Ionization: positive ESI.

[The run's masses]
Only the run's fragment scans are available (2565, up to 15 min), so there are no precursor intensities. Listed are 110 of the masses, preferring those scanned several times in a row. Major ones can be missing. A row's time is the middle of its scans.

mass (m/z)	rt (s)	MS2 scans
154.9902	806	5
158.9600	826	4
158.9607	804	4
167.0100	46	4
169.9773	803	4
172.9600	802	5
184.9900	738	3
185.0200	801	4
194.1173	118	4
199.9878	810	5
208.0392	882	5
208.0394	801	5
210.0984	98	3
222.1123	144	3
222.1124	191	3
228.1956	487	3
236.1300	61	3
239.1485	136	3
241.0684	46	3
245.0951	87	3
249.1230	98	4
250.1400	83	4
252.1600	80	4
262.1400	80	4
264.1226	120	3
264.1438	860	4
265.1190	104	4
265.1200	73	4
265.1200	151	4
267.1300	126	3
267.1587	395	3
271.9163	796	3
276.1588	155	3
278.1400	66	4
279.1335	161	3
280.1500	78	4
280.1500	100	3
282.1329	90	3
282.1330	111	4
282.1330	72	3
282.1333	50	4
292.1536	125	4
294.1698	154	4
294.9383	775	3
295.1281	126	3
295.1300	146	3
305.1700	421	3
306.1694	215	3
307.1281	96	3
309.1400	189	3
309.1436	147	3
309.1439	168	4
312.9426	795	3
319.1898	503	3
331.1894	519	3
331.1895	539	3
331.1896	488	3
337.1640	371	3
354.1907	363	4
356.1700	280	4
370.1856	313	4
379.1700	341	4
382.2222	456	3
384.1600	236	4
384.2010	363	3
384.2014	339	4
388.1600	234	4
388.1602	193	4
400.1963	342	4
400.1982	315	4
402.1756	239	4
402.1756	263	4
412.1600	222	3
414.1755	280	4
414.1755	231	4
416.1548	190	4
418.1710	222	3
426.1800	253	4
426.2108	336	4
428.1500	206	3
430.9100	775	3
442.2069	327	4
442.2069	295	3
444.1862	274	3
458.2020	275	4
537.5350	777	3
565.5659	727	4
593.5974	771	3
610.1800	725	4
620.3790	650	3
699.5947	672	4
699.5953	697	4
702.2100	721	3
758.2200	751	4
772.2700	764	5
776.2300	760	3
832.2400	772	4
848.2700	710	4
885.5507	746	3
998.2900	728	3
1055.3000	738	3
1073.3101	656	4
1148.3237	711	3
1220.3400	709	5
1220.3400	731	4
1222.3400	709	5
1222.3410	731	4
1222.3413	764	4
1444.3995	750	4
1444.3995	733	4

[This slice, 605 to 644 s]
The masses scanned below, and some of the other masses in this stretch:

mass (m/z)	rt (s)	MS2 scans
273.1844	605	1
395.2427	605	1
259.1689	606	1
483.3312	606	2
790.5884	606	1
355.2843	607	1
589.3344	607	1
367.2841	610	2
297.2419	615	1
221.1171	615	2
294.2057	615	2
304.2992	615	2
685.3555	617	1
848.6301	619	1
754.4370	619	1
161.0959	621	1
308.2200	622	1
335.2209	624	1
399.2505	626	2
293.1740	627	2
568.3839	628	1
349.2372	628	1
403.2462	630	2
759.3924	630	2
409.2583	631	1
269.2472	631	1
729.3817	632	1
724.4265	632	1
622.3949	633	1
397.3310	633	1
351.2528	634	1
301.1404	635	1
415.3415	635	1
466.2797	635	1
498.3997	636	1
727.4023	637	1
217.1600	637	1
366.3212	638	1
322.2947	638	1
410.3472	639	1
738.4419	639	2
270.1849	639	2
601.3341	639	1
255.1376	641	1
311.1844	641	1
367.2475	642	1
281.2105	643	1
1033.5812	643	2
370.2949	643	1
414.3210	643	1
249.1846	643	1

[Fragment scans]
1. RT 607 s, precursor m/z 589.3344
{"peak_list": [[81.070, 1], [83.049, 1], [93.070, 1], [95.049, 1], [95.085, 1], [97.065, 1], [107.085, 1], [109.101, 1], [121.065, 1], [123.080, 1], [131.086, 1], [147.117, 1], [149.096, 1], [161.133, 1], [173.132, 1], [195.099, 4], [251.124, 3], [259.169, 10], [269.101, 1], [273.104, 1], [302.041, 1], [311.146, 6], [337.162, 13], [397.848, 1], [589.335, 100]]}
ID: Low-mass fragments fit 173.132 C13H17+, 161.133 C12H17+, 149.096 C10H13O+, 147.117 C11H15+, 123.080 C8H11O+, 121.065 C8H9O+, 109.101 C8H13+, 107.085 C8H11+, 97.065 C6H9O+, 95.085 C7H11+, 95.049 C6H7O+, 93.070 C7H9+, 83.049 C5H7O+, 81.070 C6H9+. Ranked ion formulas (unconfirmed): C31H50NaO9+ 0.30.

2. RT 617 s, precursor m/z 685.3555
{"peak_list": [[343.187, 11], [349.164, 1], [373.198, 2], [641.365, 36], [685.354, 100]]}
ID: Ion C36H54NaO11+, likely [M+Na]+ of C36H54O11; structure open. (p = 0.93).
Peak assignments: 343.187: C19H28NaO4+; 349.164: C19H25O6+; 373.198: C20H30NaO5+; 641.365: C35H54NaO9+ (CO2 lost); 685.354: C36H54NaO11+ (precursor)

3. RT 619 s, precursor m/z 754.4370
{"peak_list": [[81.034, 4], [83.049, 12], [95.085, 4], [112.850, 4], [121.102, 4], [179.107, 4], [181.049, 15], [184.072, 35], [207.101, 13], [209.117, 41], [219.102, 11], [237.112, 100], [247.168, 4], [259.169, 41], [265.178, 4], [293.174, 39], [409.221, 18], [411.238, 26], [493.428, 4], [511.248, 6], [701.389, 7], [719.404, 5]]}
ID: Ranked ion formulas (unconfirmed): C39H64NO13+ 0.68. Under C39H64NO13+: assigned product ions: 701.389 C39H57O11+, 411.238 C22H35O7+, 409.221 C22H33O7+, 293.174 C17H25O4+, 259.169 C17H23O2+, 247.168 C16H23O2+, 237.112 C13H17O4+, 219.102 C13H15O3+, 209.117 C12H17O3+, 207.101 C12H15O3+, 181.049 C9H9O4+, 179.107 C11H15O2+, 121.102 C9H13+, 95.085 C7H11+, 83.049 C5H7O+, 81.034 C5H5O+.

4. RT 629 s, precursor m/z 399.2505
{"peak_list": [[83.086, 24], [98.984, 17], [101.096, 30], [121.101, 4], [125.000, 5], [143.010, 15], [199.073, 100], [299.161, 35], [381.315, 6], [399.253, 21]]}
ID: [M+H]+ of C18H39O7P. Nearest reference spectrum Tri(butoxyethyl)phosphate, O(CCCC)CCOP(=O)(OCCOCCCC)OCCOCCCC; the fit is partial, so an isomer is as likely. (Organic acids and derivatives > Organic phosphoric acids and derivatives).
Peak assignments: 83.086: C6H11+; 98.984: H4O4P+; 101.096: C6H13O+; 125.000: C2H6O4P+; 143.010: C2H8O5P+; 199.073: C6H16O5P+; 299.161: C12H28O6P+ (C6H12O lost); 399.253: C18H40O7P+ (precursor)

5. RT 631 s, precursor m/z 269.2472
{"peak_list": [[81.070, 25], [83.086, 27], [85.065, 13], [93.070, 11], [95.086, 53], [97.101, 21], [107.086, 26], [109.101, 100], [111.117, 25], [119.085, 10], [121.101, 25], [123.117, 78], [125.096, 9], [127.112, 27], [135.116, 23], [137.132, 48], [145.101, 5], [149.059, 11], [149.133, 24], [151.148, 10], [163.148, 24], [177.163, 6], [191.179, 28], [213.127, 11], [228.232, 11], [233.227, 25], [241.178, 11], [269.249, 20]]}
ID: Ion C17H33O2+, likely [M+H]+ of C17H32O2; structure open. (p = 0.82).
Peak assignments: 81.070: C6H9+ (C11H24O2 lost); 83.086: C6H11+ (C11H22O2 lost); 85.065: C5H9O+ (C12H24O lost); 93.070: C7H9+; 95.086: C7H11+ (C10H22O2 lost); 97.101: C7H13+ (C10H20O2 lost); 107.086: C8H11+; 109.101: C8H13+ (C9H20O2 lost); 111.117: C8H15+ (C9H18O2 lost); 119.085: C9H11+; 121.101: C9H13+; 123.117: C9H15+ (C8H18O2 lost); 125.096: C8H13O+ (C9H20O lost); 127.112: C8H15O+ (C9H18O lost); 135.116: C10H15+; 137.132: C10H17+ (C7H16O2 lost); 151.148: C11H19+ (C6H14O2 lost); 191.179: C14H23+; 233.227: C17H29+ (2 H2O lost); 269.249: C17H33O2+ (precursor)

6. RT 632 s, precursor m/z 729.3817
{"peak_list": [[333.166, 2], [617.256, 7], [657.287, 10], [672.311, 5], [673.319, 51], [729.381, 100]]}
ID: Tentative composition C38H58NaO12+. (p = 0.66).
Peak assignments: 333.166: C17H26NaO5+; 617.256: C30H42NaO12+ (C8H16 lost); 657.287: C33H46NaO12+ (C5H12 lost); 673.319: C34H50NaO12+ (C4H8 lost); 729.381: C38H58NaO12+ (precursor)

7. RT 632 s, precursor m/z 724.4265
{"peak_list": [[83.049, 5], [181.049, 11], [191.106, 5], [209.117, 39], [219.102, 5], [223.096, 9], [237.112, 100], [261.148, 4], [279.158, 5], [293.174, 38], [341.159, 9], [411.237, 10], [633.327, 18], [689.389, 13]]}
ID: Tentative composition C38H62NO12+. This ion alone may not settle the call. (p = 0.73).
Peak assignments: 83.049: C5H7O+; 181.049: C9H9O4+; 191.106: C12H15O2+; 209.117: C12H17O3+; 219.102: C13H15O3+; 223.096: C12H15O4+; 237.112: C13H17O4+; 261.148: C16H21O3+; 279.158: C16H23O4+; 293.174: C17H25O4+; 341.159: C17H25O7+; 411.237: C22H35O7+; 689.389: C38H57O11+ (H2O + NH3 lost)

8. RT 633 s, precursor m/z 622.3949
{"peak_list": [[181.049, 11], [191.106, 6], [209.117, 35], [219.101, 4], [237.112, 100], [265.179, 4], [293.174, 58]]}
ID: Tentative composition C34H56NO9+. (p = 0.55).
Peak assignments: 181.049: C9H9O4+; 191.106: C12H15O2+; 209.117: C12H17O3+; 219.101: C13H15O3+; 237.112: C13H17O4+; 265.179: C16H25O3+; 293.174: C17H25O4+

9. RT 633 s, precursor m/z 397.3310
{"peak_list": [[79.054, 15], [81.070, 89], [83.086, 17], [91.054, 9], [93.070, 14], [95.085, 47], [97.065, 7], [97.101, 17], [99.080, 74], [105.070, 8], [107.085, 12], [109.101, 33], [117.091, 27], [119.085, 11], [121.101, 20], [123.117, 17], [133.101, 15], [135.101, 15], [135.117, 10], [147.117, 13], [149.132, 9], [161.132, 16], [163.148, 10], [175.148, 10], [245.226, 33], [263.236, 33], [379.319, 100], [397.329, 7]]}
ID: Likely the lipid MG 21:2 (C24H44O4, [M+H]+). (p = 0.84).
Peak assignments: 79.054: C6H7+; 81.070: C6H9+; 83.086: C6H11+; 91.054: C7H7+; 93.070: C7H9+; 95.085: C7H11+; 97.065: C6H9O+; 97.101: C7H13+; 99.080: C6H11O+; 105.070: C8H9+; 107.085: C8H11+; 109.101: C8H13+; 117.091: C6H13O2+; 119.085: C9H11+; 121.101: C9H13+; 123.117: C9H15+; 133.101: C10H13+; 135.101: C6H15O3+; 135.117: C10H15+; 147.117: C11H15+; 149.132: C11H17+; 161.132: C12H17+; 163.148: C12H19+; 175.148: C13H19+; 263.236: C18H31O+ (C6H14O3 lost); 379.319: C24H43O3+ (H2O lost); 397.329: C24H45O4+ (precursor)

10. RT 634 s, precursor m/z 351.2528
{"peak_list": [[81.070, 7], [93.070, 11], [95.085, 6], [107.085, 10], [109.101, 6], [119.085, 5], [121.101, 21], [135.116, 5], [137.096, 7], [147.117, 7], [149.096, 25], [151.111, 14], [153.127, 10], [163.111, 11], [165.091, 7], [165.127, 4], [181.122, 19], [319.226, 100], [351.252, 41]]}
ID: Ion C21H35O4+, likely [M+H]+ of C21H34O4; structure open. (p = 0.75).
Peak assignments: 81.070: C6H9+; 93.070: C7H9+; 95.085: C7H11+; 107.085: C8H11+; 109.101: C8H13+; 119.085: C9H11+; 121.101: C9H13+; 135.116: C10H15+; 137.096: C9H13O+; 147.117: C11H15+; 149.096: C10H13O+; 151.111: C10H15O+; 153.127: C10H17O+ (C11H18O3 lost); 163.111: C11H15O+ (C10H20O3 lost); 165.091: C10H13O2+ (C11H22O2 lost); 165.127: C11H17O+ (C10H18O3 lost); 181.122: C11H17O2+ (C10H18O2 lost); 319.226: C20H31O3+ (CH4O lost); 351.252: C21H35O4+ (precursor)

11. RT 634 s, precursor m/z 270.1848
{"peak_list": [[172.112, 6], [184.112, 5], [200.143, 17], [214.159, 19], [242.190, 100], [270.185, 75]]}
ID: Ion C18H24NO+, likely [M+H]+ of C18H23NO; structure open. (p = 0.81).
Peak assignments: 172.112: C12H14N+ (C6H10O lost); 184.112: C13H14N+ (C5H10O lost); 200.143: C14H18N+ (C4H6O lost); 214.159: C15H20N+ (C3H4O lost); 242.190: C17H24N+ (CO lost); 270.185: C18H24NO+ (precursor)

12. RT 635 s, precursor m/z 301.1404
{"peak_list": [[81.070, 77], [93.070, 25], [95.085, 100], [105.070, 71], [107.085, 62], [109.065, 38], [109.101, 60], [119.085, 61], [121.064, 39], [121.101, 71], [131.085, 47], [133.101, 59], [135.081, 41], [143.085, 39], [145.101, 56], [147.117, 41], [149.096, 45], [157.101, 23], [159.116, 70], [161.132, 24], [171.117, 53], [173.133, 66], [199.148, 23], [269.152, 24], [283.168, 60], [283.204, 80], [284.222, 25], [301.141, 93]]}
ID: Ion C16H22NaO4+, likely [M+Na]+ of C16H22O4; structure open. (p = 0.88).
Peak assignments: 81.070: C6H9+; 93.070: C7H9+; 95.085: C7H11+; 105.070: C8H9+ (C8H13NaO4 lost); 107.085: C8H11+ (C8H11NaO4 lost); 109.065: C7H9O+ (C9H13NaO3 lost); 109.101: C8H13+ (C8H9NaO4 lost); 119.085: C9H11+ (C7H11NaO4 lost); 121.064: C8H9O+ (C8H13NaO3 lost); 121.101: C9H13+ (C7H9NaO4 lost); 131.085: C10H11+ (C6H11NaO4 lost); 133.101: C10H13+ (C6H9NaO4 lost); 135.081: C9H11O+ (C7H11NaO3 lost); 143.085: C11H11+ (C5H11NaO4 lost); 145.101: C11H13+ (C5H9NaO4 lost); 147.117: C11H15+ (C5H7NaO4 lost); 149.096: C10H13O+ (C6H9NaO3 lost); 157.101: C12H13+ (C4H9NaO4 lost); 159.116: C12H15+ (C4H7NaO4 lost); 161.132: C12H17+ (C4H5NaO4 lost); 171.117: C13H15+ (C3H7NaO4 lost); 173.133: C13H17+ (C3H5NaO4 lost); 199.148: C15H19+ (CH3NaO4 lost); 301.141: C16H22NaO4+ (precursor)

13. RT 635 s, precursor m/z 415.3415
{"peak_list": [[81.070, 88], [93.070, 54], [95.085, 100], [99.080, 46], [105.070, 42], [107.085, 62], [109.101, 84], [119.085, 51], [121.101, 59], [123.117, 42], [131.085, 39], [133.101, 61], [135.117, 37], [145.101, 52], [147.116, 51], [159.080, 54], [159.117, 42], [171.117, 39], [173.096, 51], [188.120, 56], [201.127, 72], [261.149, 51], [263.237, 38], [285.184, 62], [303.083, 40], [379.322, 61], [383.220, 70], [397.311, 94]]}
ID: Ion C24H47O5+, likely [M+H]+ of C24H46O5; structure open. (p = 0.87). Class: Fatty Acyls. This scan alone may not settle the call.
Possible structures for C24H46O5 [M+H]+ (probability): 2,2-bis(hydroxymethyl)butyl (Z)-12-hydroxyoctadec-9-enoate, CCCCCCC(O)CC=CCCCCCCCC(=O)OCC(CC)(CO)CO (32%); not listed (68%)
Peak assignments: 81.070: C6H9+; 93.070: C7H9+; 95.085: C7H11+; 99.080: C6H11O+; 105.070: C8H9+; 107.085: C8H11+; 109.101: C8H13+; 119.085: C9H11+; 121.101: C9H13+; 123.117: C9H15+; 131.085: C10H11+; 133.101: C10H13+; 135.117: C10H15+; 145.101: C11H13+; 147.116: C11H15+; 159.080: C11H11O+; 159.117: C12H15+; 171.117: C13H15+; 173.096: C12H13O+; 188.120: C13H16O+•; 201.127: C14H17O+

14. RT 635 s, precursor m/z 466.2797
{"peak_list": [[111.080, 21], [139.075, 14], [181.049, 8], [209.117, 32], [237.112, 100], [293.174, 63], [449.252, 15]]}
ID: Ion C25H40NO7+, likely [M+NH4]+ of C25H36O7; structure open. (p = 0.88).
Peak assignments: 111.080: C7H11O+; 139.075: C8H11O2+; 181.049: C9H9O4+; 209.117: C12H17O3+; 237.112: C13H17O4+; 293.174: C17H25O4+ (C8H15NO3 lost); 449.252: C25H37O7+ (NH3 lost)

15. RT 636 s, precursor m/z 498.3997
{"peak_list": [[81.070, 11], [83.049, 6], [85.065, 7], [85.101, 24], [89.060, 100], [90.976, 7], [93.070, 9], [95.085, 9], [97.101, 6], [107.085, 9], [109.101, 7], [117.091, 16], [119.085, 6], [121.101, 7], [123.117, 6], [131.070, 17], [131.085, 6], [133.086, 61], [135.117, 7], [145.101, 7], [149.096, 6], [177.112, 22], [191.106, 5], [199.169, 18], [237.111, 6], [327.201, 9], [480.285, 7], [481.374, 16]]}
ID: Tentatively CCCCCCCCCCCOCCOCCOCCOCCOCCOCCOCCO or a related isomer (C25H52O8, [M+NH4]+). (p = 0.50). Class: Organooxygen compounds.
Possible structures for C25H52O8 [M+NH4]+ (probability): CCCCCCCCCCCOCCOCCOCCOCCOCCOCCOCCO (30%); not listed (70%)
Peak assignments: 81.070: C6H9+; 83.049: C5H7O+; 85.065: C5H9O+; 85.101: C6H13+; 89.060: C4H9O2+; 93.070: C7H9+; 95.085: C7H11+; 97.101: C7H13+; 107.085: C8H11+; 109.101: C8H13+; 117.091: C6H13O2+; 119.085: C9H11+; 121.101: C9H13+; 123.117: C9H15+; 131.070: C6H11O3+; 131.085: C10H11+; 133.086: C6H13O3+; 135.117: C10H15+; 145.101: C11H13+; 149.096: C10H13O+; 177.112: C8H17O4+; 191.106: C12H15O2+; 199.169: C12H23O2+; 327.201: C14H31O8+ (C11H25N lost); 481.374: C25H53O8+ (NH3 lost)

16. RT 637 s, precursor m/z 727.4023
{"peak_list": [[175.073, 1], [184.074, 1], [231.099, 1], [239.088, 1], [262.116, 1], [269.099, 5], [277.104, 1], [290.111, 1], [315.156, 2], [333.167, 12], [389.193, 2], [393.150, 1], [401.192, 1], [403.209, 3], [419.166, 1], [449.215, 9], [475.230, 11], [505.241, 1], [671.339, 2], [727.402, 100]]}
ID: Ion C39H60NaO11+, likely [M+Na]+ of C39H60O11; structure open. (p = 0.82).
Peak assignments: 175.073: C9H12NaO2+; 231.099: C12H16NaO3+; 239.088: C10H16NaO5+; 269.099: C11H18NaO6+; 277.104: C13H18NaO5+; 315.156: C17H24NaO4+; 333.167: C17H26NaO5+; 389.193: C20H30NaO6+; 401.192: C21H30NaO6+; 403.209: C21H32NaO6+; 419.166: C20H28NaO8+; 449.215: C24H33O8+; 475.230: C24H36NaO8+; 671.339: C35H52NaO11+ (C4H8 lost); 727.402: C39H60NaO11+ (precursor)

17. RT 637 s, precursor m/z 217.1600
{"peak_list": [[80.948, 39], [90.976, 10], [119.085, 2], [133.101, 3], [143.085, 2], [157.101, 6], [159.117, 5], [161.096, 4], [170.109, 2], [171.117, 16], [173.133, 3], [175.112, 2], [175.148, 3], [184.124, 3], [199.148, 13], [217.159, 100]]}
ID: Low-mass fragments fit 173.133 C13H17+, 171.117 C13H15+, 159.117 C12H15+, 157.101 C12H13+, 133.101 C10H13+, 119.085 C9H11+.

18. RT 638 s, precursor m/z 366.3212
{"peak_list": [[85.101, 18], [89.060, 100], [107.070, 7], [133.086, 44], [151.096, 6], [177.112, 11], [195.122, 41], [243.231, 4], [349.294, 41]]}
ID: Ion C19H44NO5+, likely [M+NH4]+ of C19H40O5; structure open. (p = 0.99). Class: Organooxygen compounds.
Possible structures for C19H40O5 [M+NH4]+ (probability): 2-[2-[2-(2-undecoxyethoxy)ethoxy]ethoxy]ethanol, CCCCCCCCCCCOCCOCCOCCOCCO (49%); not listed (51%)
Peak assignments: 85.101: C6H13+; 107.070: C4H11O3+; 151.096: C6H15O4+; 195.122: C8H19O5+ (C11H25N lost); 349.294: C19H41O5+ (NH3 lost)

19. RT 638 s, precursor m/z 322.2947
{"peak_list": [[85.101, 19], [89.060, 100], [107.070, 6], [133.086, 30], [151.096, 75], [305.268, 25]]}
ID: Tentatively 2-[2-(2-undecoxyethoxy)ethoxy]ethanol, CCCCCCCCCCCOCCOCCOCCO or a related isomer (C17H36O4, [M+NH4]+). (p = 0.69). Class: Organooxygen compounds.
Peak assignments: 85.101: C6H13+; 107.070: C4H11O3+; 151.096: C6H15O4+ (C11H25N lost); 305.268: C17H37O4+ (NH3 lost)

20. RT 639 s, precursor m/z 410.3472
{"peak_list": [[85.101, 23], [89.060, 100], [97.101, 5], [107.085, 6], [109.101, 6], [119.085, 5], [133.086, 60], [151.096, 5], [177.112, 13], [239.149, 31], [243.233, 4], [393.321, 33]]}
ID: Tentatively 2-[2-[2-[2-(2-undecoxyethoxy)ethoxy]ethoxy]ethoxy]ethanol, CCCCCCCCCCCOCCOCCOCCOCCOCCO or a related isomer (C21H44O6, [M+NH4]+). (p = 0.64). Class: Organooxygen compounds.
Peak assignments: 85.101: C6H13+; 97.101: C7H13+; 107.085: C8H11+; 109.101: C8H13+; 119.085: C9H11+; 151.096: C6H15O4+; 239.149: C10H23O6+ (C11H25N lost); 393.321: C21H45O6+ (NH3 lost)

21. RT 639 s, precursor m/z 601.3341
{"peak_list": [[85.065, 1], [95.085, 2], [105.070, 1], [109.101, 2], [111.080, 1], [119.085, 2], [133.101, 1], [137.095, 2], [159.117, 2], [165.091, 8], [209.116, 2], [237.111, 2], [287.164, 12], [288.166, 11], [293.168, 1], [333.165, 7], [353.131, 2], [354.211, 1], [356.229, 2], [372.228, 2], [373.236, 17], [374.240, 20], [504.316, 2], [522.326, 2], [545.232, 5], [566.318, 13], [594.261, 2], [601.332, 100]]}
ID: Low-mass fragments fit 159.117 C12H15+, 133.101 C10H13+, 119.085 C9H11+, 111.080 C7H11O+, 109.101 C8H13+, 105.070 C8H9+, 95.085 C7H11+, 85.065 C5H9O+.

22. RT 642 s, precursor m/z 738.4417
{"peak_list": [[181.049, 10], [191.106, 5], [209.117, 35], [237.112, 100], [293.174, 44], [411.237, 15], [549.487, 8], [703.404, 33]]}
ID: Losses from the precursor: H2O + NH3 to 703.404. Ranked ion formulas (unconfirmed): C39H64NO12+ 0.75. Under C39H64NO12+: peaks explained: 703.404 C39H59O11+, 411.237 C22H35O7+, 293.174 C17H25O4+, 237.112 C13H17O4+, 209.117 C12H17O3+, 191.106 C12H15O2+, 181.049 C9H9O4+.

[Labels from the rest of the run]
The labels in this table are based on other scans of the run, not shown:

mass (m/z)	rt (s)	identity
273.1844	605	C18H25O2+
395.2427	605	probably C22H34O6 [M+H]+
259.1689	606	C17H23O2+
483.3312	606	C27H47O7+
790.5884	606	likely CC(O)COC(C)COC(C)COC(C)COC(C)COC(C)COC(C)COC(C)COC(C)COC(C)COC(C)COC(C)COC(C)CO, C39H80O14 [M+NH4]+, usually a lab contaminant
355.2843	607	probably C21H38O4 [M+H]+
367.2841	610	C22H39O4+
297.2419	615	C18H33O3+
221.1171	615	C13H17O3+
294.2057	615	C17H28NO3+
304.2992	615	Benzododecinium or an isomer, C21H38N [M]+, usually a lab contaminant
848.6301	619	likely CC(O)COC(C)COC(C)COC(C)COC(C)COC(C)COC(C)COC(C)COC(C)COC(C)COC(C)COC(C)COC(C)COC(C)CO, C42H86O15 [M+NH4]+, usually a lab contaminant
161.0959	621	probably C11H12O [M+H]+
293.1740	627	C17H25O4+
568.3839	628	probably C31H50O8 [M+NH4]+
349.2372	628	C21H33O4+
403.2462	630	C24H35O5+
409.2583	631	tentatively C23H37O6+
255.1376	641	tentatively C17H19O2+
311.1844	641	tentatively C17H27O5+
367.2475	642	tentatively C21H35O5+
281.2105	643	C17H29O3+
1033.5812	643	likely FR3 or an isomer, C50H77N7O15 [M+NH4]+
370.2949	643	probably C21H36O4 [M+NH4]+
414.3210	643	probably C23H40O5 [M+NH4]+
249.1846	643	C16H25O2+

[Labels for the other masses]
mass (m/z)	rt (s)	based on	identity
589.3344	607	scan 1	unknown
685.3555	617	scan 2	probably C36H54O11 [M+Na]+
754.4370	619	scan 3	unknown
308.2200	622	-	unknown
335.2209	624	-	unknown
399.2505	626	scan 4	tentatively Tri(butoxyethyl)phosphate or an isomer, C18H39O7P [M+H]+, usually a lab contaminant
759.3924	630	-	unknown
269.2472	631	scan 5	probably C17H32O2 [M+H]+
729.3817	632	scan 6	tentatively C38H58NaO12+
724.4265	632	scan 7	tentatively C38H62NO12+
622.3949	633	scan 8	tentatively C34H56NO9+
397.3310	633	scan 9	likely MG 21:2, C24H44O4 [M+H]+
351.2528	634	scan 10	probably C21H34O4 [M+H]+
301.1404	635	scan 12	probably C16H22O4 [M+Na]+
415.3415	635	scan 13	probably C24H46O5 [M+H]+
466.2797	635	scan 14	probably C25H36O7 [M+NH4]+
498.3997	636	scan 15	tentatively CCCCCCCCCCCOCCOCCOCCOCCOCCOCCOCCO or an isomer, C25H52O8 [M+NH4]+, usually a lab contaminant
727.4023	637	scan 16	probably C39H60O11 [M+Na]+
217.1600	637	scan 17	unknown
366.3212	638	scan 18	probably C19H40O5 [M+NH4]+
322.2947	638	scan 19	tentatively 2-[2-(2-undecoxyethoxy)ethoxy]ethanol or an isomer, C17H36O4 [M+NH4]+, usually a lab contaminant
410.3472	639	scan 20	tentatively 2-[2-[2-[2-(2-undecoxyethoxy)ethoxy]ethoxy]ethoxy]ethanol or an isomer, C21H44O6 [M+NH4]+, usually a lab contaminant
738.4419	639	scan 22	unknown
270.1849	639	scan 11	probably C18H23NO [M+H]+
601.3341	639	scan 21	unknown